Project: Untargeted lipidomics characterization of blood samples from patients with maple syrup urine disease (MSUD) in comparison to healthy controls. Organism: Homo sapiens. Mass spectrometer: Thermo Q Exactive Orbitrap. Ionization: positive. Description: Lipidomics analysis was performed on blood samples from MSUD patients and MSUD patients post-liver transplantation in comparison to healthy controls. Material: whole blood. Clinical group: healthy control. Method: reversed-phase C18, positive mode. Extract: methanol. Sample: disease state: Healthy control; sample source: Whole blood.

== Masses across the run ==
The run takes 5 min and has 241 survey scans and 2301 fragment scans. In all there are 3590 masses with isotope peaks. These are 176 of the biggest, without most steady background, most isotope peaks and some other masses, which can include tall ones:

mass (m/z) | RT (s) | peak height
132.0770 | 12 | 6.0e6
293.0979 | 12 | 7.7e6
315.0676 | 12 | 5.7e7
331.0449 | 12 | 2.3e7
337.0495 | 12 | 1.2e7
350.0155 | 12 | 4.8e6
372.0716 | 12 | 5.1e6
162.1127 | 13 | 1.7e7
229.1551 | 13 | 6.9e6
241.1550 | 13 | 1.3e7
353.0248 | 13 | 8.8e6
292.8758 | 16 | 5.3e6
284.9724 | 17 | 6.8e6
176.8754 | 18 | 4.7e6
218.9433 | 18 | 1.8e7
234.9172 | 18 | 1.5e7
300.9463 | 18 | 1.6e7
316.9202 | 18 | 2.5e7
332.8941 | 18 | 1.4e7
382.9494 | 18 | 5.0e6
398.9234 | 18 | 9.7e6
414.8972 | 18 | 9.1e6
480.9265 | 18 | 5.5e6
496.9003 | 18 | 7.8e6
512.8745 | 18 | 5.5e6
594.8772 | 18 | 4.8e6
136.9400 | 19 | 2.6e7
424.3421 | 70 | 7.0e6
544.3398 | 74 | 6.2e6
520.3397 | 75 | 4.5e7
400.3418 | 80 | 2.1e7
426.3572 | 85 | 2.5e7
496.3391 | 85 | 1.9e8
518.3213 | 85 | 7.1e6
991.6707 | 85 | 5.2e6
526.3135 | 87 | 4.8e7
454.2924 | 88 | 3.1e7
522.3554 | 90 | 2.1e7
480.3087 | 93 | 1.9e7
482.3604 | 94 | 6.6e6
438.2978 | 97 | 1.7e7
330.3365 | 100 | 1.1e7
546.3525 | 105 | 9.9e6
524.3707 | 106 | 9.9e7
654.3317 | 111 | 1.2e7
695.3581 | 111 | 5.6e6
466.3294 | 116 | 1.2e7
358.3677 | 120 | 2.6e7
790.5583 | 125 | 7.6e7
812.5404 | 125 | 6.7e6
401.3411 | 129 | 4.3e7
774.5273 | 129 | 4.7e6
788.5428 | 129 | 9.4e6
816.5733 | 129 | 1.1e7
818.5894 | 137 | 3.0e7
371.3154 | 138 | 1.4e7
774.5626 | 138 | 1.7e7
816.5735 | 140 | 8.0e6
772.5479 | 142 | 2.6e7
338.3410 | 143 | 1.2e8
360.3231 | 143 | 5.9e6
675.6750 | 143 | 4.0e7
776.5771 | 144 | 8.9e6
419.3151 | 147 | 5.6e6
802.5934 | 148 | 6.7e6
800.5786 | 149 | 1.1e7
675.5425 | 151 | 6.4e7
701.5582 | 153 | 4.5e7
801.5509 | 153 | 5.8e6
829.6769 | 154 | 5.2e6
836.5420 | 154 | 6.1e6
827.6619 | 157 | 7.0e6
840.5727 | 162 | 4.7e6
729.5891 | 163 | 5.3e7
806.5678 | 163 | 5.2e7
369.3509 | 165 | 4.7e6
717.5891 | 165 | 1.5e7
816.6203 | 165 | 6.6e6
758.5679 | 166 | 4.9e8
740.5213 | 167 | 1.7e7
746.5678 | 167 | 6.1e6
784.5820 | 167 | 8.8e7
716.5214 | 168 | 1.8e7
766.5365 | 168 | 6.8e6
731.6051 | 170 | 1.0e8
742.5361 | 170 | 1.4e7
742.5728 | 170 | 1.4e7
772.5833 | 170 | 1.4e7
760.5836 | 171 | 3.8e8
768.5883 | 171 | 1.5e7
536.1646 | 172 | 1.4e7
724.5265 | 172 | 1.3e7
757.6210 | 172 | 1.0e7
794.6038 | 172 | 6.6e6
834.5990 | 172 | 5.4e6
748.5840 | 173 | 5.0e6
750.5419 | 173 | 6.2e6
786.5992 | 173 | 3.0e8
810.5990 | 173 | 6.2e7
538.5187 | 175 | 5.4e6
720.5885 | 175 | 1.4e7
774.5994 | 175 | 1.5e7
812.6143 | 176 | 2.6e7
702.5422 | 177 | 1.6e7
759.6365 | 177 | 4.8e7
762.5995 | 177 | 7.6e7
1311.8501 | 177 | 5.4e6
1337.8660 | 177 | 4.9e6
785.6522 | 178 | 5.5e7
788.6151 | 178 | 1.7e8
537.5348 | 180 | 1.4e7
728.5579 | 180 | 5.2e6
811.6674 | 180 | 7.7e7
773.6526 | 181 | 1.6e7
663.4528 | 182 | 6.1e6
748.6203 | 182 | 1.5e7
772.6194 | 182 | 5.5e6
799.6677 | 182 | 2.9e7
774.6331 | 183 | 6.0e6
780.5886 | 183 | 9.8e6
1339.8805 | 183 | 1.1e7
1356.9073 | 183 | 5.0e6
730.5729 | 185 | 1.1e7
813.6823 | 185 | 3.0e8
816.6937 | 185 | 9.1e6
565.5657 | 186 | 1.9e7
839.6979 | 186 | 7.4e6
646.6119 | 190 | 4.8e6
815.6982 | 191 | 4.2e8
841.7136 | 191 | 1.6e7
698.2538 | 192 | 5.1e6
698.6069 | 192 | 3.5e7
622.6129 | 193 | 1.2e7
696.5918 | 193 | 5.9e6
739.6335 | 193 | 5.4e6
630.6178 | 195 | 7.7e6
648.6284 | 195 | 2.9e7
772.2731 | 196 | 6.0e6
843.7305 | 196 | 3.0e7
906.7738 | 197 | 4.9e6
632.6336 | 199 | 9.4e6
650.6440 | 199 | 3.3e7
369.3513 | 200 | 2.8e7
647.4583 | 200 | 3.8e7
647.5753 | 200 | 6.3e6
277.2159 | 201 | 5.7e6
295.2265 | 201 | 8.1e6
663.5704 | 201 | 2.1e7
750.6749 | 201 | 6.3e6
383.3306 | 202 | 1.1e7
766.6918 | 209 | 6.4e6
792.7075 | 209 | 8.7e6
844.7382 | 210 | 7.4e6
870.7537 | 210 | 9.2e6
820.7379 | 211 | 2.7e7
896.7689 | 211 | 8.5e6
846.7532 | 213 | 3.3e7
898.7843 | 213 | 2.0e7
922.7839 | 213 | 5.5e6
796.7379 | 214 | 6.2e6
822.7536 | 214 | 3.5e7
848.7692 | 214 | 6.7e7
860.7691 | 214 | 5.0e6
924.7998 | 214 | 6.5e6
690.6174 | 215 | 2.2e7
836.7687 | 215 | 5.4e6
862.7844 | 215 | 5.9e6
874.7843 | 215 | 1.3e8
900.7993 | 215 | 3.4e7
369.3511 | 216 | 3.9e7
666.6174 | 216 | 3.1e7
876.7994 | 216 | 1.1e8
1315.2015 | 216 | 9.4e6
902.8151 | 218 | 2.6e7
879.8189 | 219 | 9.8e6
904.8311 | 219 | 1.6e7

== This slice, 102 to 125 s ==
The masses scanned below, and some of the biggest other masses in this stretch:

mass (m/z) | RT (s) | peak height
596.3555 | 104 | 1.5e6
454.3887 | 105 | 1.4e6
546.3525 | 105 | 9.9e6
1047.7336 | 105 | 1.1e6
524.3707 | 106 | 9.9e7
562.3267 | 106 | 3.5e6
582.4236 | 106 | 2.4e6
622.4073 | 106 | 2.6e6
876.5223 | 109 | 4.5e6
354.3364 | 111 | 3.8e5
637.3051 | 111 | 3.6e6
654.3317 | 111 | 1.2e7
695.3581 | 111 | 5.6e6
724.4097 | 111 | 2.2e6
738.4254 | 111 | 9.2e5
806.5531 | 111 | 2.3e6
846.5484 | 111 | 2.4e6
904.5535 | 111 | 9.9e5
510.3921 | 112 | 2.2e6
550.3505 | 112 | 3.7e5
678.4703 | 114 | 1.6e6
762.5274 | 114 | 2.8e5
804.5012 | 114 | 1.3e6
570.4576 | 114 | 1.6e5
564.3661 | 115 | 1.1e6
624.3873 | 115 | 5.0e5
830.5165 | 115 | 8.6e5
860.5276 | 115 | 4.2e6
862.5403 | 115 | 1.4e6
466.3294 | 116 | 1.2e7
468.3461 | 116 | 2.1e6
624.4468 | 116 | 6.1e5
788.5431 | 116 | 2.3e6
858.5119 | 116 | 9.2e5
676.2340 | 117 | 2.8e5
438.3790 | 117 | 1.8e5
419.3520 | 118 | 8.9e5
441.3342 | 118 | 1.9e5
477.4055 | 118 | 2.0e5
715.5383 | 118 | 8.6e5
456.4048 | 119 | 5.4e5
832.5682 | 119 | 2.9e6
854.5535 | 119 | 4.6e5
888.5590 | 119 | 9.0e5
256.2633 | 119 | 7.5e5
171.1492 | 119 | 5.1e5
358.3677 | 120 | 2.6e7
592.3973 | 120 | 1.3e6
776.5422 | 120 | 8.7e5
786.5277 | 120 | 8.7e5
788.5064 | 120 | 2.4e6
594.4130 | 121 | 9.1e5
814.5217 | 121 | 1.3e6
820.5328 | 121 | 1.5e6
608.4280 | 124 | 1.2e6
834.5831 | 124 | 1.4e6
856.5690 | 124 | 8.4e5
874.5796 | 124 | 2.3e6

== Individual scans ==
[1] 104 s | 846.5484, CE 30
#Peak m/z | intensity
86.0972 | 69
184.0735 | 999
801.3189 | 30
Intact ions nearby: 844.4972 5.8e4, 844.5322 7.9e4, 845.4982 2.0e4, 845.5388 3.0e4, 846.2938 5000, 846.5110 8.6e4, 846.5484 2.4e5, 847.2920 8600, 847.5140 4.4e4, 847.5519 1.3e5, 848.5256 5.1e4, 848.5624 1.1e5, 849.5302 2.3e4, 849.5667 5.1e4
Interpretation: Best ion formula, uncertain: C44H81NO12P+. Confidence 0.51.
Peaks: 86.0972 C5H12N+; 184.0735 C5H15NO4P+

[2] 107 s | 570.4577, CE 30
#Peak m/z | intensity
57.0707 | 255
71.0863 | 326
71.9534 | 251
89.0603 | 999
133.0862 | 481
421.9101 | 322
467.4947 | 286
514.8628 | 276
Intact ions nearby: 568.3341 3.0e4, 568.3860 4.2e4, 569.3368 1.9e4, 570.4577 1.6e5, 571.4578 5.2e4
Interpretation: Best ion formula, uncertain: C29H64NO9+. Confidence 0.59.
Peaks: 57.0707 C4H9+; 71.0863 C5H11+; 89.0603 C4H9O2+; 133.0862 C6H13O3+

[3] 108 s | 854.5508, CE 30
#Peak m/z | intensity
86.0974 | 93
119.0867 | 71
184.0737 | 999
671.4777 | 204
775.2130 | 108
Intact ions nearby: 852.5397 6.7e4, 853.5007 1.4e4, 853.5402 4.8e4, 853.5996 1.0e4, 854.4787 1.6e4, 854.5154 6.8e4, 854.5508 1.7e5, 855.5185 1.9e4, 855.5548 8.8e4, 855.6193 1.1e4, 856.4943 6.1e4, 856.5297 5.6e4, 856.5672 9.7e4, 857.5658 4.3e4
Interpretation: Best ion formula, uncertain: C44H82NNaO11P+. Another ion of the same compound would help confirm this. Confidence 0.79.
Peaks: 86.0974 C5H12N+; 119.0867 C9H11+

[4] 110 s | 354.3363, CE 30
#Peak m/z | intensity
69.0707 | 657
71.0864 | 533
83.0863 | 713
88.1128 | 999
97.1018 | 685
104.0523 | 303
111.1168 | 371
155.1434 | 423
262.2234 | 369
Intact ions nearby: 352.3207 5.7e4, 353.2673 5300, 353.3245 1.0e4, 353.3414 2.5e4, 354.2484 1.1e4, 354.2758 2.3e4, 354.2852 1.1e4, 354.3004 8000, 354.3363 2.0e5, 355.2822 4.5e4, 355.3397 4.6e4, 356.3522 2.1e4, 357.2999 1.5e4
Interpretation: The ion is C22H44NO2+. Confidence 0.98.
Peaks: 69.0707 C5H9+; 71.0864 C5H11+; 83.0863 C6H11+; 88.1128 C5H14N+; 97.1018 C7H13+; 111.1168 C8H15+; 155.1434 C10H19O+

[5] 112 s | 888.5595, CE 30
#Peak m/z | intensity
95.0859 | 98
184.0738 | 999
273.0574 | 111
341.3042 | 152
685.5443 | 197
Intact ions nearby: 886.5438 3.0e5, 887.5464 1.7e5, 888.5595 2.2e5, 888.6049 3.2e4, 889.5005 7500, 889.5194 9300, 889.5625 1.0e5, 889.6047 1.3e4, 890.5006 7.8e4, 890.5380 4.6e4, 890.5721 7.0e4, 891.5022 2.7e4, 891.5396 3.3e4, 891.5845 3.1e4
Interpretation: Best ion formula, uncertain: C46H83NO13P+. Confidence 0.68.
Peaks: 95.0859 C7H11+; 184.0738 C5H15NO4P+

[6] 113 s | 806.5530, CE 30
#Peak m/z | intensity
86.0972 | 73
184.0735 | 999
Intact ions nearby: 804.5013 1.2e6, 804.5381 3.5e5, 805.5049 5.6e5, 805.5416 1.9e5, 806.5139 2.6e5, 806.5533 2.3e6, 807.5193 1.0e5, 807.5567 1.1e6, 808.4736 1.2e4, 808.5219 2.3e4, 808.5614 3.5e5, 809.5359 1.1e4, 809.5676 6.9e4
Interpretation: The ion is C42H81NO11P+. Confidence 0.96. Likely class: Glycerophospholipids.
Peaks: 86.0972 C5H12N+; 184.0735 C5H15NO4P+

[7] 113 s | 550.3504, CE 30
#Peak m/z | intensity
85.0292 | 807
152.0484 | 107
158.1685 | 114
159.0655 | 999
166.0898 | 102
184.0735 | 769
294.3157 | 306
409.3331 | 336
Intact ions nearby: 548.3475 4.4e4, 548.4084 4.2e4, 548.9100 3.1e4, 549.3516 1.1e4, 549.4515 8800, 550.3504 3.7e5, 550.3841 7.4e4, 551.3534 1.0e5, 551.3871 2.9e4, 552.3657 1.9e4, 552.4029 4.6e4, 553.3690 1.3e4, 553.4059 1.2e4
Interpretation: The ion is C27H53NO8P+. Confidence 0.96. Likely class: Glycerophospholipids.
Peaks: 85.0292 C4H5O2+; 152.0484 C4H11NO3P+; 159.0655 C7H11O4+; 184.0735 C5H15NO4P+; 294.3157 C20H40N+; 409.3331 C25H45O4+

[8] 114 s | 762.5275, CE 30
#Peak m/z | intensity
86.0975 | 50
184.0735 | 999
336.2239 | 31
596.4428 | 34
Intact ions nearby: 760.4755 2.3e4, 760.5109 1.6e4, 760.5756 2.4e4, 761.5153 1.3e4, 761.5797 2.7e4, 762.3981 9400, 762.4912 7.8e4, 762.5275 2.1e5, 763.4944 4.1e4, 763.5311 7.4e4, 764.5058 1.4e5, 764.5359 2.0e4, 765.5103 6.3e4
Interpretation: The ion is C40H77NO10P+. Confidence 0.95. Likely class: Glycerophospholipids.
Peaks: 86.0975 C5H12N+; 184.0735 C5H15NO4P+

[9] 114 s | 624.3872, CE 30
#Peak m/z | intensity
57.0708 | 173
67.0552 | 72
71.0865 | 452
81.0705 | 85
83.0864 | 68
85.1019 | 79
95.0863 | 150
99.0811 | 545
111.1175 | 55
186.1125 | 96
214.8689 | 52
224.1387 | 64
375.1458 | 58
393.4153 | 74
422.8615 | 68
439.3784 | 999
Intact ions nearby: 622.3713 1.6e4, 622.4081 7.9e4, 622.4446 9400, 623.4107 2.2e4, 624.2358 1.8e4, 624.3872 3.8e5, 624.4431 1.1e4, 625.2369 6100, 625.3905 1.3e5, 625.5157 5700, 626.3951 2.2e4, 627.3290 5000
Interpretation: [M+H]+ of PS 24:0, C30H58NO10P (rule-based lipid annotation).
Peaks: 57.0708 C4H9+; 67.0552 C5H7+; 71.0865 C5H11+; 81.0705 C6H9+; 83.0864 C6H11+; 85.1019 C6H13+; 95.0863 C7H11+; 99.0811 C6H11O+; 111.1175 C8H15+; 186.1125 C9H16NO3+; 439.3784 C27H51O4+

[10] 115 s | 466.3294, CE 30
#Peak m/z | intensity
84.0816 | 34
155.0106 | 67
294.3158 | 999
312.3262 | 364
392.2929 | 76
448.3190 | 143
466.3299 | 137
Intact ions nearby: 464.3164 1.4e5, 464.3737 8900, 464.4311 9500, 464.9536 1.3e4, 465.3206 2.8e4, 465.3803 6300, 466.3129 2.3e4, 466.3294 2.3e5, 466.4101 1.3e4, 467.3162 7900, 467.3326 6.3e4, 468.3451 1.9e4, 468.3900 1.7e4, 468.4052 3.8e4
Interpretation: C23H49NO6P+; most likely C23H48NO6P as [M+H]+. No structure assigned. Confidence 0.97. Likely class: Glycerophospholipids.
Peaks: 155.0106 C3H8O5P+; 294.3158 C20H40N+; 312.3262 C20H42NO+; 392.2929 C20H43NO4P+ loss of C3H6O2; 448.3190 C23H47NO5P+ loss of H2O; 466.3299 C23H49NO6P+ (precursor)

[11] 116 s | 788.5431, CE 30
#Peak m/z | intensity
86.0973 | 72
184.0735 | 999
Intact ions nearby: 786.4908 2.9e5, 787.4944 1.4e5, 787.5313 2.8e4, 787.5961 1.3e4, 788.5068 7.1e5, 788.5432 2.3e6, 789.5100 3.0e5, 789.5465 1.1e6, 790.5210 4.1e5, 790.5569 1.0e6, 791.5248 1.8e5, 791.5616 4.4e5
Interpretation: Probably PS 36:2, C42H78NO10P, as [M+H]+. Confidence 0.85.
Peaks: 86.0973 C5H12N+; 184.0735 C5H15NO4P+

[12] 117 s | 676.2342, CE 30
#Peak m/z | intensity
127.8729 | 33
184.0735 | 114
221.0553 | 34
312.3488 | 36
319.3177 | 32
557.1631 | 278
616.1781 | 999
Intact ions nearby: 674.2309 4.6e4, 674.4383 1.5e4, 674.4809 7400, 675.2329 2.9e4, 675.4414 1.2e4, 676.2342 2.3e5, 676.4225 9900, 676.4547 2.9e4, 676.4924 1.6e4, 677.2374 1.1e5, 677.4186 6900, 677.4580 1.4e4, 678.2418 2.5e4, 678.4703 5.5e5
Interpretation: Tentative formulas, best first: C31H38N3O14+, score 0.28. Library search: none.

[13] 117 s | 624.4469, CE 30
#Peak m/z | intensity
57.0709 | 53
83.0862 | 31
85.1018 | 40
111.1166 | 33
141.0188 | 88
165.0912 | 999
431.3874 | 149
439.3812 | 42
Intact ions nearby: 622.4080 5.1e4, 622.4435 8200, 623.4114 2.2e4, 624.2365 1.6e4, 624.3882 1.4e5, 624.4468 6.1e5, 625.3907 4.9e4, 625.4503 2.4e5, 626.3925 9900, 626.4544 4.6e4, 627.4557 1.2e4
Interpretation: C35H62NO8+; most likely C35H58O8 as [M+NH4]+. No structure assigned. Confidence 0.97. Likely class: Prenol lipids.
Peaks: 57.0709 C4H9+; 141.0188 C6H5O4+; 165.0912 C10H13O2+; 439.3812 C27H51O4+
Ranked candidates for C35H58O8 [M+NH4]+: Cc1c(C)c2c(c(C)c1OC1OC(C(=O)O)C(O)C(O)C1O)CCC(C)(CCCC(C)CCCC(C)CCCC(C)C)O2 (in silico): 0.21; none of these: 0.79

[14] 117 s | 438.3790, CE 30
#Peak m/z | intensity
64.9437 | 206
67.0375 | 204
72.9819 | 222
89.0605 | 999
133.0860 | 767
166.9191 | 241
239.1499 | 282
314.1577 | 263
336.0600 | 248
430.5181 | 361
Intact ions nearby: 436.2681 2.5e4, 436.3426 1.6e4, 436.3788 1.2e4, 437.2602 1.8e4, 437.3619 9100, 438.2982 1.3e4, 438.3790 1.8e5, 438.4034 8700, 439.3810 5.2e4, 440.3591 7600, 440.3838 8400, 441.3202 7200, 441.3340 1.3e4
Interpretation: C23H52NO6+; most likely C23H48O6 as [M+NH4]+. No structure assigned. Confidence 0.92. Likely class: Organooxygen compounds. A better scan would help confirm this.
Peaks: 239.1499 C10H23O6+

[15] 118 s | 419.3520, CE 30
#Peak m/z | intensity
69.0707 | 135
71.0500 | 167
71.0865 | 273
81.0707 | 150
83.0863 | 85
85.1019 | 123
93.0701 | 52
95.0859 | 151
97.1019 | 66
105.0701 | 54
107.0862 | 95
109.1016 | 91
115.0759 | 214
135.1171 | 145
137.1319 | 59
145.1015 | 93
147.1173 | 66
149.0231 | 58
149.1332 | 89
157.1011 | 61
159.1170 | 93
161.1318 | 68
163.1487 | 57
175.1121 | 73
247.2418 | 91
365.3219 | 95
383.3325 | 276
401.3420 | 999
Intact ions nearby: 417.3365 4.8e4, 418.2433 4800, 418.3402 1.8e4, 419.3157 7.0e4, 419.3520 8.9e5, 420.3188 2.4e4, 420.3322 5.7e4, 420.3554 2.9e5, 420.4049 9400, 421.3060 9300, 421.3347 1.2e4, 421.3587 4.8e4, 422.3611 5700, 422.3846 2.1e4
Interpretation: The ion is C27H47O3+. Confidence 1.00. Likely class: Steroids and steroid derivatives.
Peaks: 69.0707 C5H9+; 71.0500 C4H7O+; 71.0865 C5H11+; 81.0707 C6H9+; 83.0863 C6H11+; 85.1019 C6H13+; 93.0701 C7H9+; 95.0859 C7H11+; 97.1019 C7H13+; 105.0701 C8H9+; 107.0862 C8H11+; 109.1016 C8H13+; 115.0759 C6H11O2+; 135.1171 C10H15+; 145.1015 C11H13+; 147.1173 C11H15+; 149.1332 C11H17+; 157.1011 C12H13+; 159.1170 C12H15+; 163.1487 C12H19+; 175.1121 C12H15O+; 365.3219 C27H41+ loss of 3 H2O; 383.3325 C27H43O+ loss of 2 H2O; 401.3420 C27H45O2+ loss of H2O

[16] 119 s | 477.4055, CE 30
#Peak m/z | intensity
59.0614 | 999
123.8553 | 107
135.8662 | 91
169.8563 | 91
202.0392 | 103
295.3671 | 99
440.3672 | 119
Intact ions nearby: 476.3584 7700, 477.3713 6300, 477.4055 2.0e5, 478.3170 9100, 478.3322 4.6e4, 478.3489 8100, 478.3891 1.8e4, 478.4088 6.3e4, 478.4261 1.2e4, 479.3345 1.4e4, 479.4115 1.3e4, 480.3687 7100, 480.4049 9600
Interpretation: Fragments with one fitting formula: 59.0614 C2H7N2+. Tentative formulas, best first: C29H53N2O3+, score 0.40. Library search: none.

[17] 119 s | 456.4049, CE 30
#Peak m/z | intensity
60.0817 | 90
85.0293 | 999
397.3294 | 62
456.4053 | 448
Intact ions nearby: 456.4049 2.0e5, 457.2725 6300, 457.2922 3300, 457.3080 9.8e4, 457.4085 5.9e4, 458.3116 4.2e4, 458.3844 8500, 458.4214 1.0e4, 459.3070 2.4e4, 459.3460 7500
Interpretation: The ion is C27H54NO4+. Confidence 1.00. Likely class: Fatty Acyls.
Peaks: 60.0817 C3H10N+; 85.0293 C4H5O2+; 456.4053 C27H54NO4+ (precursor)

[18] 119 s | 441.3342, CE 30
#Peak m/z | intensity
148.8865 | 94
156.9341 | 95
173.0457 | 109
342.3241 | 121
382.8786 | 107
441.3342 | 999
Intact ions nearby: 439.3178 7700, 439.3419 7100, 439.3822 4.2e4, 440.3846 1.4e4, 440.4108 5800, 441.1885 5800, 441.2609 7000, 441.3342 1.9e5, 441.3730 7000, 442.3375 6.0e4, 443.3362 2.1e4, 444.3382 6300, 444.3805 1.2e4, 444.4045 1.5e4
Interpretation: The ion is C27H46NaO3+. Another ion of the same compound would help confirm this.

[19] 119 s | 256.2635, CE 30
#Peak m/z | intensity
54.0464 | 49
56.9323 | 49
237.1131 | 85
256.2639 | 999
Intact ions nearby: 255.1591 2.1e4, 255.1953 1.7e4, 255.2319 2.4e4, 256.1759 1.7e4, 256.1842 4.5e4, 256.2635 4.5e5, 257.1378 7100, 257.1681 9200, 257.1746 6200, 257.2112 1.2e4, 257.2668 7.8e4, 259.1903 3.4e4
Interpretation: Best ion formula, uncertain: C16H34NO+.

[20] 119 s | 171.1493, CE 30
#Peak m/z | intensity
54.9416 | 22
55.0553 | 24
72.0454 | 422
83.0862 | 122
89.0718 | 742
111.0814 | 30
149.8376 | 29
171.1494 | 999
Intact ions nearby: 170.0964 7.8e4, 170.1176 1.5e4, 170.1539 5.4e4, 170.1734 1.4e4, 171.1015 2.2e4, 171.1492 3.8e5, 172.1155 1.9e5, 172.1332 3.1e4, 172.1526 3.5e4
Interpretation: C9H19N2O+; most likely C9H18N2O as [M+H]+. No structure assigned. Confidence 0.90.
Peaks: 72.0454 C3H6NO+ loss of C6H13N; 83.0862 C6H11+ loss of C3H8N2O; 89.0718 C3H9N2O+ loss of C6H10; 111.0814 C7H11O+ loss of C2H8N2; 171.1494 C9H19N2O+ (precursor)
Ranked candidates for C9H18N2O [M+H]+: 3-Cyclohexyl-1,1-dimethylurea, CN(C)C(=O)NC1CCCCC1: 0.28; none of these: 0.72

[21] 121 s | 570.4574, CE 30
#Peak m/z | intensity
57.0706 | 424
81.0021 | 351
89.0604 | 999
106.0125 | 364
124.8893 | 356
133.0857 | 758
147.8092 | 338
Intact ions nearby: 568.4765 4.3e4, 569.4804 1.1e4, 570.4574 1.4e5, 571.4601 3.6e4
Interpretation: Best ion formula, uncertain: C29H64NO9+. Confidence 0.59.
Peaks: 57.0706 C4H9+; 89.0604 C4H9O2+; 133.0857 C6H13O3+
Ranked candidates for C29H60O9 [M+NH4]+: CCCCCCCCCCCCCOCCOCCOCCOCCOCCOCCOCCOCCO: 0.11; CC(C)CCCCCCCCCCOCCOCCOCCOCCOCCOCCOCCOCCO: 0.03; none of these: 0.86

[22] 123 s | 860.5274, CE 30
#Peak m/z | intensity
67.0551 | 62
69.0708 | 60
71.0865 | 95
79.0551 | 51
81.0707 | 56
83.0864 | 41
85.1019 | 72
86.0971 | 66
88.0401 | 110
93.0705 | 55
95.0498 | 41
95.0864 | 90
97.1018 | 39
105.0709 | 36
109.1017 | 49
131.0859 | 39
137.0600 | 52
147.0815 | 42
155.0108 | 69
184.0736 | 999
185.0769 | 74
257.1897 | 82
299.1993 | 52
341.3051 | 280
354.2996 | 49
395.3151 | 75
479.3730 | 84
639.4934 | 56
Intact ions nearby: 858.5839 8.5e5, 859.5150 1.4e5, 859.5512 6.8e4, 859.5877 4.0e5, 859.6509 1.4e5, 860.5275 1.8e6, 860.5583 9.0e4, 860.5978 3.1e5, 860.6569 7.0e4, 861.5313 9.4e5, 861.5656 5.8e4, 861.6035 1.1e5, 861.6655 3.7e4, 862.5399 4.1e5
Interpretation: Best ion formula, uncertain: C44H79NO13P+. Confidence 0.70.
Peaks: 67.0551 C5H7+; 69.0708 C5H9+; 71.0865 C5H11+; 79.0551 C6H7+; 81.0707 C6H9+; 83.0864 C6H11+; 85.1019 C6H13+; 86.0971 C5H12N+; 88.0401 C3H6NO2+; 93.0705 C7H9+; 95.0498 C6H7O+; 95.0864 C7H11+; 109.1017 C8H13+; 137.0600 C8H9O2+; 147.0815 C10H11O+; 155.0108 C3H8O5P+; 184.0736 C5H15NO4P+; 299.1993 C13H32O5P+; 639.4934 C41H68O3P+

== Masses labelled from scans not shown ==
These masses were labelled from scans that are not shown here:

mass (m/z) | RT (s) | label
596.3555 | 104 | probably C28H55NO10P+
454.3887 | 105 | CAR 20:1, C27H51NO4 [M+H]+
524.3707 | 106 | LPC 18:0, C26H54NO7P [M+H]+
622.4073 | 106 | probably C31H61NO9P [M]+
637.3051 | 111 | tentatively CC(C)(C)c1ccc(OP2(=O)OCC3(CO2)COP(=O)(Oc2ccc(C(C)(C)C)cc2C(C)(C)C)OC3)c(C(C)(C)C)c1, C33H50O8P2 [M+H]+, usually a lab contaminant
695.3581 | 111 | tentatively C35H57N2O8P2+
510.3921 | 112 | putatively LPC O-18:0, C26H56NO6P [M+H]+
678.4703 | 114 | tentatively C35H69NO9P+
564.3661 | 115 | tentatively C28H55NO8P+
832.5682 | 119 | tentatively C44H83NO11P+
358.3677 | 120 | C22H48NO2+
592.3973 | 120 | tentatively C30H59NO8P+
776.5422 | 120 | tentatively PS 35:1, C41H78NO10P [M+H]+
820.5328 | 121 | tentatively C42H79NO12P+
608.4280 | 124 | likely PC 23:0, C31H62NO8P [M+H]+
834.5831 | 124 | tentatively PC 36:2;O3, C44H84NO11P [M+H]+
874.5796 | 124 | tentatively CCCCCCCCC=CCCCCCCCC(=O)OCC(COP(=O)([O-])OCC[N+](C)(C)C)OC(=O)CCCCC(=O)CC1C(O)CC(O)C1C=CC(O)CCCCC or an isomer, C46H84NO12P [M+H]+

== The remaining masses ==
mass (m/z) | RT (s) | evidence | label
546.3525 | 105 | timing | probably [M+Na]+ of the molecule that gives 524.3707 (LPC 18:0)
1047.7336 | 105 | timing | probably [2M+H]+ of the molecule that gives 524.3707 (LPC 18:0)
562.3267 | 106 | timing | probably [M+K]+ of the molecule that gives 524.3707 (LPC 18:0)
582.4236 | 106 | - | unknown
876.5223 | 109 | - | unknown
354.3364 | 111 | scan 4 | C22H44NO2+
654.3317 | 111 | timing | probably [M+NH4]+ of the molecule that gives 637.3051 (C33H50O8P2), usually a lab contaminant
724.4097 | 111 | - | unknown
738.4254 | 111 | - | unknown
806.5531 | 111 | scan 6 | C42H81NO11P+
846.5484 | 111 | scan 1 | tentatively C44H81NO12P+
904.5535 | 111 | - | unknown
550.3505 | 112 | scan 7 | C27H53NO8P+
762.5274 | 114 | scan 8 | C40H77NO10P+
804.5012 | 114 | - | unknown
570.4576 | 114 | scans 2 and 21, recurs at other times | tentatively C29H64NO9+ (perhaps background, or a peak's tail)
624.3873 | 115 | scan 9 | PS 24:0, C30H58NO10P [M+H]+
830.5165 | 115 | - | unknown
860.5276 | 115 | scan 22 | tentatively C44H79NO13P+
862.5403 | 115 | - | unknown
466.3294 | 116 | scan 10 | probably C23H48NO6P [M+H]+
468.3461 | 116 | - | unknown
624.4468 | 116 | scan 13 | probably C35H58O8 [M+NH4]+
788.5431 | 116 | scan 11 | likely PS 36:2, C42H78NO10P [M+H]+
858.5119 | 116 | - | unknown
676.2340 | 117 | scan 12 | unknown
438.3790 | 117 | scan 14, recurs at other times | probably C23H48O6 [M+NH4]+ (perhaps background, or a peak's tail)
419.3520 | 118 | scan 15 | C27H47O3+
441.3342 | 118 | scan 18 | probably C27H46NaO3+
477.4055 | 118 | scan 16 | unknown
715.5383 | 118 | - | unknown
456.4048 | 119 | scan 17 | C27H54NO4+
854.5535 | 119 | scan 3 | tentatively C44H82NNaO11P+
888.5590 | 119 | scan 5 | tentatively C46H83NO13P+
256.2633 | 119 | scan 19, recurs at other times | tentatively C16H34NO+ (perhaps background, or a peak's tail)
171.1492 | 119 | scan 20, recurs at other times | probably C9H18N2O [M+H]+ (perhaps background, or a peak's tail)
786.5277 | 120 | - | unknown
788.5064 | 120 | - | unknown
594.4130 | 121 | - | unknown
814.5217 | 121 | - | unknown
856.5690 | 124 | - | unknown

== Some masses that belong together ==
- At 106 s, 4 masses probably come from one molecule, LPC 18:0 (C26H54NO7P): 524.3707 [M+H]+, 546.3525 [M+Na]+, 562.3267 [M+K]+ and 1047.7336 [2M+H]+.
- At 111 s, 2 masses probably come from one molecule, tentatively CC(C)(C)c1ccc(OP2(=O)OCC3(CO2)COP(=O)(Oc2ccc(C(C)(C)C)cc2C(C)(C)C)OC3)c(C(C)(C)C)c1 (C33H50O8P2), usually a lab contaminant: 637.3051 [M+H]+ and 654.3317 [M+NH4]+.